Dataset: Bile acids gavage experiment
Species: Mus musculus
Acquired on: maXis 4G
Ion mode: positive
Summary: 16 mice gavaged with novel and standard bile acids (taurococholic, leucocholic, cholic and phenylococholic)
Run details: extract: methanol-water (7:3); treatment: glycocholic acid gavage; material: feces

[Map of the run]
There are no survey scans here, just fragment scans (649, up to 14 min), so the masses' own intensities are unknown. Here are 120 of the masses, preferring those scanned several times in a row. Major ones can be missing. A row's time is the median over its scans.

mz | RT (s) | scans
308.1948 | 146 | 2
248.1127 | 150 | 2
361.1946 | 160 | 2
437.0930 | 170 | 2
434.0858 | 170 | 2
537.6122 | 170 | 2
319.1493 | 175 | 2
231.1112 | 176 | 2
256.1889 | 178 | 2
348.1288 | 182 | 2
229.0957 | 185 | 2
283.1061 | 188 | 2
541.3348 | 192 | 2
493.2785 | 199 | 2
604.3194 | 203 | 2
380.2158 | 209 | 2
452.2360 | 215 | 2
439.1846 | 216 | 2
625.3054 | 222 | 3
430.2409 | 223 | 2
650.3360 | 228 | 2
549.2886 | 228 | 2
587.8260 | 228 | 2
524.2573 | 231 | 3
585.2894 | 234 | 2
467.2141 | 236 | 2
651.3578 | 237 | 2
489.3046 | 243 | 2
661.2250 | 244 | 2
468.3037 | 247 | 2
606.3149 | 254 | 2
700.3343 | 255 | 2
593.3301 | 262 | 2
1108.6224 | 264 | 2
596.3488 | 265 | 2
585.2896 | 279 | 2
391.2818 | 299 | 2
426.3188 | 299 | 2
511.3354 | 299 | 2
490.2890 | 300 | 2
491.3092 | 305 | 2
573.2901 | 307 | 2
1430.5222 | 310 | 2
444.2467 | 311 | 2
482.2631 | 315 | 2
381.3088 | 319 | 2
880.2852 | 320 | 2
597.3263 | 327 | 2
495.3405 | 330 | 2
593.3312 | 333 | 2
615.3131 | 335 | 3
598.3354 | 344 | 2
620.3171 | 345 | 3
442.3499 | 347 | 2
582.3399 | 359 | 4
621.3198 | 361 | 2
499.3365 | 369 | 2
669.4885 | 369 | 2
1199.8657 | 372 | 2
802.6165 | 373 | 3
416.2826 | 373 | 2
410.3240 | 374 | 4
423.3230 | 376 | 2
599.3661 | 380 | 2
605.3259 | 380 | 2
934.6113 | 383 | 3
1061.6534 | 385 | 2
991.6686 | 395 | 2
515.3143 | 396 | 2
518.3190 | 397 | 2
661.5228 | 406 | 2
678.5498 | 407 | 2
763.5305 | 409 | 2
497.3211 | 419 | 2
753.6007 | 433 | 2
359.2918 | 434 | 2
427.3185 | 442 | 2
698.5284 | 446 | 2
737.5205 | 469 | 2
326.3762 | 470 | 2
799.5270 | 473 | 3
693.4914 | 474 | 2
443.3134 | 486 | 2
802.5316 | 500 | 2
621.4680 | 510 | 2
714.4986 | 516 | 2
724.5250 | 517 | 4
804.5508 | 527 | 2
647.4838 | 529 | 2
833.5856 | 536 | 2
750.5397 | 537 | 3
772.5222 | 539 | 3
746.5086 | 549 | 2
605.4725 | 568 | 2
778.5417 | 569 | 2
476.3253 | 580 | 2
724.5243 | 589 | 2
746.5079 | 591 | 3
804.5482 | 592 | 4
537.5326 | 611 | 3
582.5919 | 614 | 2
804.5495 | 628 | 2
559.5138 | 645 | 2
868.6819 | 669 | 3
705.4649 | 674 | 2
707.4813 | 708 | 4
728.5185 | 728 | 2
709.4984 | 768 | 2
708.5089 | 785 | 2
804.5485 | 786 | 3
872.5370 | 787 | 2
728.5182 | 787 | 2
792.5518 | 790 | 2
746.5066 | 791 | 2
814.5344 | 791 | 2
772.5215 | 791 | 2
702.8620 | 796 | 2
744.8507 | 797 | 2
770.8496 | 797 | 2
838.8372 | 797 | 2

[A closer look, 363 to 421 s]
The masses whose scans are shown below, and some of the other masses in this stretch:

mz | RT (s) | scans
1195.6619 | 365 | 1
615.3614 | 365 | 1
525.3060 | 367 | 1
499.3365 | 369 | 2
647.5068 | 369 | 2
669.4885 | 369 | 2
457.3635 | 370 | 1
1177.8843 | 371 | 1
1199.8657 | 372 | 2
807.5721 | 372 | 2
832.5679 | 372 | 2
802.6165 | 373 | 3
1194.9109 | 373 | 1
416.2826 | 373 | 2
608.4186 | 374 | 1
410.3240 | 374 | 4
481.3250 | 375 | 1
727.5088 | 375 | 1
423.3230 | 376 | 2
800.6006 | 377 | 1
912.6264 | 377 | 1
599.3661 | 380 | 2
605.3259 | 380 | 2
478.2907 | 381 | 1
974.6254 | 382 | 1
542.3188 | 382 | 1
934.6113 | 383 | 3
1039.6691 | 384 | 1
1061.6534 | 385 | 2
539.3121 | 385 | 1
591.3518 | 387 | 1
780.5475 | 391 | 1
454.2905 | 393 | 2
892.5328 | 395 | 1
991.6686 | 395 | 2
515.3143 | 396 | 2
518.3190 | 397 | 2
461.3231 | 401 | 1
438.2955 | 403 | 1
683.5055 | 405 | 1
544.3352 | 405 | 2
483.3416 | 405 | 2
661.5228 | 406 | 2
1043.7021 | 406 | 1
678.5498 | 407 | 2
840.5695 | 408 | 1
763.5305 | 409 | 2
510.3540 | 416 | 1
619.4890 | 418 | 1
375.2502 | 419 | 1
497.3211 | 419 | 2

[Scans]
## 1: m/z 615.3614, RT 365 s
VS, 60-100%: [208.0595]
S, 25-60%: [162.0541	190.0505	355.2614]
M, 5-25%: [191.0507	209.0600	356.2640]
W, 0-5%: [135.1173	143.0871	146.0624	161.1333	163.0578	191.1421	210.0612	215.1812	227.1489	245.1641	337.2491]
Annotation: Tentative composition C34H51N2O8+. Likely class: Steroids and steroid derivatives.
Peak formulas, by exact mass: m/z 162.0541 C9H8NO2+ | m/z 190.0505 C10H8NO3+ | m/z 208.0595 C10H10NO4+

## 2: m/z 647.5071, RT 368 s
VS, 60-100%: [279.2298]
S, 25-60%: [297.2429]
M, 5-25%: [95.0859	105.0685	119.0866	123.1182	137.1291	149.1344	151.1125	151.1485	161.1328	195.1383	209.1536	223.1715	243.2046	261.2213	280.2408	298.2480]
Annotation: Tentative composition C36H71O9+. A better scan would help confirm this.
Structure candidates for C36H70O9 [M+H]+, most likely first: O=C(O)CCCCCCCC(O)C(O)CCCCCCCCOC(=O)CCCCCCCC(O)C(O)CCCCCCCCO 0.15 | not listed 0.85
Peak formulas, by exact mass: m/z 95.0859 C7H11+ | m/z 105.0685 C8H9+ | m/z 119.0866 C9H11+ | m/z 123.1182 C9H15+ | m/z 151.1125 C10H15O+ | m/z 151.1485 C11H19+ | m/z 161.1328 C12H17+ | m/z 195.1383 C12H19O2+ | m/z 209.1536 C13H21O2+ | m/z 261.2213 C18H29O+ | m/z 279.2298 C18H31O2+ | m/z 297.2429 C18H33O3+

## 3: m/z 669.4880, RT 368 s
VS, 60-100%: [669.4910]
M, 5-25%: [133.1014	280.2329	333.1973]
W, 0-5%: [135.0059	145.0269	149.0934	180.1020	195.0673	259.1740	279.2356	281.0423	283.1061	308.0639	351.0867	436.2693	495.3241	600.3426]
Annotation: Tentative composition C36H70NaO9+. Another ion of the same compound would help confirm this.

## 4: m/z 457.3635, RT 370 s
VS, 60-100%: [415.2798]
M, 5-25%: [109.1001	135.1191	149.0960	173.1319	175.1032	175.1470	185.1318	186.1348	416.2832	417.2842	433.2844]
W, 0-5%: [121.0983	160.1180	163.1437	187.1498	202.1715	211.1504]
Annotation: Tentative composition C30H49O3+. A better scan would help confirm this. Much of the strong signal is not assigned to this ion.

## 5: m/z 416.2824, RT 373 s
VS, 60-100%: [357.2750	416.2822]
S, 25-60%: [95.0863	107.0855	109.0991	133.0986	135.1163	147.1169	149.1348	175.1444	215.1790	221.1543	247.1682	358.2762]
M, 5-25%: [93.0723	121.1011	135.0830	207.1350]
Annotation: Likely ChenoDeoxyCholic acid, CC(CCC(=O)O)C1CCC2C3C(O)CC4CC(O)CCC4(C)C3CCC12C or a close isomer (C24H40O4, [M+Na]+). What was isolated is the M+1 isotope of that ion.

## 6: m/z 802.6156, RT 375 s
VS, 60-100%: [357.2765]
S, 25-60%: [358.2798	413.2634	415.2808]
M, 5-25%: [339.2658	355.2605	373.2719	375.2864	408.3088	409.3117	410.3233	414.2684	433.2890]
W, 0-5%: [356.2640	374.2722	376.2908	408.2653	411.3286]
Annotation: Composition C48H84NO8+; not identified further. Another ion of the same compound would help confirm this.
Peak formulas, by exact mass: m/z 339.2658 C24H35O+ | m/z 355.2605 C24H35O2+ | m/z 357.2765 C24H37O2+ | m/z 373.2719 C24H37O3+ | m/z 375.2864 C24H39O3+ | m/z 408.3088 C24H42NO4+ | m/z 410.3233 C24H44NO4+ | m/z 415.2808 C26H39O4+ | m/z 433.2890 C33H37+

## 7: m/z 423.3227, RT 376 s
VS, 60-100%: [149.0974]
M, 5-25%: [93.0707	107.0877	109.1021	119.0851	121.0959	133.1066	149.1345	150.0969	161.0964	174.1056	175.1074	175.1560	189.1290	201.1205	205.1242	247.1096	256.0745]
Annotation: By mass alone: 121.0959 C4H13N2O2+, 109.1021 C8H13+, 93.0707 C7H9+. No confident formula. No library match.

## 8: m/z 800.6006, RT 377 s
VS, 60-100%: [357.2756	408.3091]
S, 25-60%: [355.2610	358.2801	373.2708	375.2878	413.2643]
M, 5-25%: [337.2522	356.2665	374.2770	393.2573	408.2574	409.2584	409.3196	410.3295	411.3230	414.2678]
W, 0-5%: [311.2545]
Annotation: Tentative composition C48H82NO8+.
Peak formulas, by exact mass: m/z 337.2522 C24H33O+ | m/z 355.2610 C24H35O2+ | m/z 357.2756 C24H37O2+ | m/z 373.2708 C24H37O3+ | m/z 375.2878 C24H39O3+ | m/z 393.2573 C30H33+ | m/z 408.2574 C19H38NO8+ | m/z 408.3091 C24H42NO4+ | m/z 410.3295 C24H44NO4+ | m/z 411.3230 C28H43O2+ | m/z 413.2643 C26H37O4+

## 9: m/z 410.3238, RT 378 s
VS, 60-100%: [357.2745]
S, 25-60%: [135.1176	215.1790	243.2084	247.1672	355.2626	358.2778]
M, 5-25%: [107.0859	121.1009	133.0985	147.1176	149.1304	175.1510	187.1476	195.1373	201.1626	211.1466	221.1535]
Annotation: Composition C24H44NO4+; not identified further. A better scan would help confirm this. Much of the strong signal is not assigned to this ion.

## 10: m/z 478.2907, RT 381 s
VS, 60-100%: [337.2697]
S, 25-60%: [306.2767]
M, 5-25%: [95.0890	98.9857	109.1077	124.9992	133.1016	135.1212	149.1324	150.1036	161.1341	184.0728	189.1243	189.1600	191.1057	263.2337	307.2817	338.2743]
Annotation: Composition C23H45NO7P+; not identified further.

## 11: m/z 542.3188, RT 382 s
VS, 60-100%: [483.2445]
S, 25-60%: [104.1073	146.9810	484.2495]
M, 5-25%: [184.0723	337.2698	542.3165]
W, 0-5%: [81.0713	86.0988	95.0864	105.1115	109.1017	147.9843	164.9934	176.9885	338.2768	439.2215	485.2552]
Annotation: Composition C26H50NNaO7P+; not identified further. Likely class: Glycerophospholipids.
Peak formulas, by exact mass: m/z 104.1073 C5H14NO+ | m/z 146.9810 C2H5NaO4P+ | m/z 337.2698 C19H38NaO3+ | m/z 483.2445 C23H41NaO7P+ | m/z 542.3165 precursor

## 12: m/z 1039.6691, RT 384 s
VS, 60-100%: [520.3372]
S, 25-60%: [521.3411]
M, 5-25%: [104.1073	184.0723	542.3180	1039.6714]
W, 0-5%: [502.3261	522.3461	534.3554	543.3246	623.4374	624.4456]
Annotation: Tentative composition C52H101N2O14P2+. A better scan would help confirm this. Much of the strong signal is not assigned to this ion.

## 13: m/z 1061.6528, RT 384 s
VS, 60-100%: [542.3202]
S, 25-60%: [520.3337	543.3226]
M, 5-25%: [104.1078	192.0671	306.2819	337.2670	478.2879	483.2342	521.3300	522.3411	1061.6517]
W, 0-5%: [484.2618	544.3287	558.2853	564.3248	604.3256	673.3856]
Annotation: Tentative composition C52H100N2NaO14P2+. A better scan would help confirm this. Much of the strong signal is not assigned to this ion.

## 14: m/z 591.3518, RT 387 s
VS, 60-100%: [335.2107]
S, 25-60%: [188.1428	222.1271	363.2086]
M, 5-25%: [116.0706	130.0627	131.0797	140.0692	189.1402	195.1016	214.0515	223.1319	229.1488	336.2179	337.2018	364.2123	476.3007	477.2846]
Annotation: Tentative composition C34H47N4O5+.
Peak formulas, by exact mass: m/z 116.0706 C5H10NO2+ | m/z 188.1428 C13H18N+ | m/z 189.1402 C12H17N2+ | m/z 195.1016 C11H15O3+ | m/z 222.1271 C16H16N+ | m/z 335.2107 C22H27N2O+ | m/z 336.2179 C19H30NO4+ | m/z 363.2086 C23H27N2O2+ | m/z 477.2846 C28H37N4O3+

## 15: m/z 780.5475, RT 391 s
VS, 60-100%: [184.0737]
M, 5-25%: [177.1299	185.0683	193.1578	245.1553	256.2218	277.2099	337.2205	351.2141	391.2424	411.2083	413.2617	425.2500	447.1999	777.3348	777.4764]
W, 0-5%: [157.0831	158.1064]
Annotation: Likely formula C44H78NO8P ([M+H]+, ion C44H79NO8P+). Likely class: Glycerophospholipids.
Peak formulas, by exact mass: m/z 184.0737 C5H15NO4P+ | m/z 193.1578 C13H21O+ | m/z 245.1553 C16H21O2+ | m/z 351.2141 C20H31O5+

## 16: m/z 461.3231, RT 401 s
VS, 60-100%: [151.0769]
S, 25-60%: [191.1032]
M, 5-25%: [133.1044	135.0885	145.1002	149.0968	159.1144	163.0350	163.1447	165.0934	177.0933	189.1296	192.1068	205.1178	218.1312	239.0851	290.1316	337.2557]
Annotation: Tentative composition C28H45O5+. Much of the strong signal is not assigned to this ion.

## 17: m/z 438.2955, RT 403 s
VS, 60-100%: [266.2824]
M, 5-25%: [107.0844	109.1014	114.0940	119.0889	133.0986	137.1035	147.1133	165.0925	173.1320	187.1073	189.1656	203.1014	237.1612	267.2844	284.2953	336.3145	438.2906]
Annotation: A weak lead: LPE O-16:1, C21H44NO6P, [M+H]+.
Peak formulas, by exact mass: m/z 107.0844 C8H11+ | m/z 109.1014 C8H13+ | m/z 173.1320 C13H17+ | m/z 237.1612 C11H26O3P+ | m/z 266.2824 C18H36N+ | m/z 284.2953 C18H38NO+

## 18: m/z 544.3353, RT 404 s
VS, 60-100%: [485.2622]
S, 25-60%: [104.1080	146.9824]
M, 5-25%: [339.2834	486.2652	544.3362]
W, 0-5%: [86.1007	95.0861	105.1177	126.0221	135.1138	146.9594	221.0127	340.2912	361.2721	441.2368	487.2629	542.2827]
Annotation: [M+Na]+ of C26H52NO7P. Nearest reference: LPC 18:1; the fit is partial. Class: lysophosphatidylcholine.
Peak formulas, by exact mass: m/z 95.0861 C7H11+ | m/z 104.1080 C5H14NO+ | m/z 146.9824 C2H5NaO4P+ | m/z 441.2368 C21H39NaO6P+ | m/z 485.2622 C23H43NaO7P+ | m/z 544.3362 precursor

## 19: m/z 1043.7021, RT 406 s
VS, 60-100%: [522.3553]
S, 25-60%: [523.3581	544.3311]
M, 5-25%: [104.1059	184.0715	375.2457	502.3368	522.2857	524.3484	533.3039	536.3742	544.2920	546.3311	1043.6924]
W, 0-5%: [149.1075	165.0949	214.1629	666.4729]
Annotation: Appears at about the same time as scan 18, and the two masses fit one molecule, C26H52NO7P, as [M+Na]+ there and [2M+H]+ here. The ion is then C52H105N2O14P2+.

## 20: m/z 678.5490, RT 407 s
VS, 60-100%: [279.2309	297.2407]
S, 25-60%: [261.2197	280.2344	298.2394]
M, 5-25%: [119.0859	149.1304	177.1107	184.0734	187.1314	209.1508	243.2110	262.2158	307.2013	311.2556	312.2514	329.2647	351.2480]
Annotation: By mass alone: 119.0859 C9H11+. No confident formula. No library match.

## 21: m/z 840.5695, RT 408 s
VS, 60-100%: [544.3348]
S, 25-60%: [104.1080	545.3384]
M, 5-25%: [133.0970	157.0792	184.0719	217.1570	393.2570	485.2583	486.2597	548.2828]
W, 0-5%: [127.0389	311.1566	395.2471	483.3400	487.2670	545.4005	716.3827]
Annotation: A weak lead: PC 36:2;O2, C44H84NO10P, [M+Na]+. Another ion of the same compound would help confirm this.
Peak formulas, by exact mass: m/z 104.1080 C5H14NO+ | m/z 127.0389 C6H7O3+ | m/z 487.2670 C21H44O10P+

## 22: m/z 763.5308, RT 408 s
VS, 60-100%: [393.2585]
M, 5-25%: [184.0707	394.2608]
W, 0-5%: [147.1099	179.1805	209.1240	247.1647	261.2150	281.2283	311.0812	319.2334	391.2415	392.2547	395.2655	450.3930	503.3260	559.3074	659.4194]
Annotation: Tentative composition C42H76NaO10+.

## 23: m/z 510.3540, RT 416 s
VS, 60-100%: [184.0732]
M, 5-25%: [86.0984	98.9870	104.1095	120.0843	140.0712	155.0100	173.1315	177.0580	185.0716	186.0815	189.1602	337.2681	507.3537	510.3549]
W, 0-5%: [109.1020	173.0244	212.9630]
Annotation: Likely formula C25H52NO7P ([M+H]+, ion C25H53NO7P+).
Peak formulas, by exact mass: m/z 109.1020 C8H13+ | m/z 140.0712 C7H10NO2+ | m/z 155.0100 C3H8O5P+ | m/z 173.1315 C13H17+ | m/z 184.0732 C5H15NO4P+ | m/z 510.3549 precursor

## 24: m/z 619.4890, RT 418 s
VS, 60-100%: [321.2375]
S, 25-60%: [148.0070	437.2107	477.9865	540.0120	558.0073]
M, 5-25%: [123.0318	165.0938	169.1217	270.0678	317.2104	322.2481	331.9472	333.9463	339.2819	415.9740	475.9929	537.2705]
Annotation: Tentative composition C36H68NaO6+. A better scan would help confirm this. Much of the strong signal is not assigned to this ion.

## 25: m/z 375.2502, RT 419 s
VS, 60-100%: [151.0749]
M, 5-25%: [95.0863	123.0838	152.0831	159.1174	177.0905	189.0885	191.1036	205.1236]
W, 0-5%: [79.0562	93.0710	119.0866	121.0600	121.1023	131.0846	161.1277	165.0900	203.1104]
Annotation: [M+H]+ of C23H34O4; best candidate, uncertain: CC(=CCCC1(C)CCc2cc(O)c(C)c(C)c2O1)CCCC(C)C(=O)O.
Structure candidates for C23H34O4 [M+H]+, most likely first: CC(=CCCC1(C)CCc2cc(O)c(C)c(C)c2O1)CCCC(C)C(=O)O 0.57 | not listed 0.43
Peak formulas, by exact mass: m/z 95.0863 C7H11+ | m/z 119.0866 C9H11+ | m/z 121.1023 C9H13+ | m/z 151.0749 C9H11O2+ | m/z 159.1174 C12H15+ | m/z 177.0905 C11H13O2+ | m/z 205.1236 C13H17O2+

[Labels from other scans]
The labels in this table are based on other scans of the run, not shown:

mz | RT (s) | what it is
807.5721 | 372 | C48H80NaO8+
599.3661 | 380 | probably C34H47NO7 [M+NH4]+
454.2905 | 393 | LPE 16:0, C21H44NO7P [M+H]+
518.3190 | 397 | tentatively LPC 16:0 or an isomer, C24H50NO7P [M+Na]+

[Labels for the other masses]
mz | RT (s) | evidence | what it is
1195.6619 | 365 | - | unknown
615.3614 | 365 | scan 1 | tentatively C34H51N2O8+
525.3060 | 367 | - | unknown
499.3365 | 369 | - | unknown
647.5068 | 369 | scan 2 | tentatively C36H71O9+
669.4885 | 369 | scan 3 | tentatively C36H70NaO9+
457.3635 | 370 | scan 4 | tentatively C30H49O3+ (the spectrum may be mixed)
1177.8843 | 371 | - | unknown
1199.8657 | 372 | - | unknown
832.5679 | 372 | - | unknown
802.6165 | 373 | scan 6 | probably C48H84NO8+
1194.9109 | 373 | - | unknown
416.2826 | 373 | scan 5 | perhaps an isotope peak of C24H40NaO4+
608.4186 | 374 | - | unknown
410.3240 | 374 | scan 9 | probably C24H44NO4+ (the spectrum may be mixed)
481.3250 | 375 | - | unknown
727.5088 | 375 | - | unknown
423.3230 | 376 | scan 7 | unknown
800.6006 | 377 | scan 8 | tentatively C48H82NO8+
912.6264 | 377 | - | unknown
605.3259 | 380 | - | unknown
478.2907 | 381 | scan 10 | probably C23H45NO7P+
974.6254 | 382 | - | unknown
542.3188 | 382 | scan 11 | C26H50NNaO7P+
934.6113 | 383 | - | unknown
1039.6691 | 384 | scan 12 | tentatively C52H101N2O14P2+ (the spectrum may be mixed)
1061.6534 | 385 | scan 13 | tentatively C52H100N2NaO14P2+ (the spectrum may be mixed)
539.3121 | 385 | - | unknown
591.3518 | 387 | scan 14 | tentatively C34H47N4O5+
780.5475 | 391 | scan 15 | probably C44H78NO8P [M+H]+
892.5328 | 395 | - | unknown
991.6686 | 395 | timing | probably [2M+H]+ of the molecule that gives 518.3190 (tentatively LPC 16:0 or an isomer)
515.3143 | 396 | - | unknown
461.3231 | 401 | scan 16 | tentatively C28H45O5+ (the spectrum may be mixed)
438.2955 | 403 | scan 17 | tentatively LPE O-16:1, C21H44NO6P [M+H]+
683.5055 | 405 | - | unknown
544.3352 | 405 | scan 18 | tentatively LPC 18:1 or an isomer, C26H52NO7P [M+Na]+
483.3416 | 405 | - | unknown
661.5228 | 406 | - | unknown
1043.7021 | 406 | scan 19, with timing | probably [2M+H]+ of the molecule that gives 544.3352 (tentatively LPC 18:1 or an isomer)
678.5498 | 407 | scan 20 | unknown
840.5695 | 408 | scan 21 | tentatively PC 36:2;O2, C44H84NO10P [M+Na]+
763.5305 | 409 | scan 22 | tentatively C42H76NaO10+
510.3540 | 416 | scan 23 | probably C25H52NO7P [M+H]+
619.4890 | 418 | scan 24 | tentatively C36H68NaO6+ (the spectrum may be mixed)
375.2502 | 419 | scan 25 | tentatively CC(=CCCC1(C)CCc2cc(O)c(C)c(C)c2O1)CCCC(C)C(=O)O, C23H34O4 [M+H]+
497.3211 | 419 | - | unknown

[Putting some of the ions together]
- At 397 s, 2 masses probably come from one molecule, tentatively LPC 16:0 or an isomer (C24H50NO7P): 518.3190 [M+Na]+ and 991.6686 [2M+H]+.
- At 405 s, 2 masses probably come from one molecule, tentatively LPC 18:1 or an isomer (C26H52NO7P): 544.3352 [M+Na]+ and 1043.7021 [2M+H]+.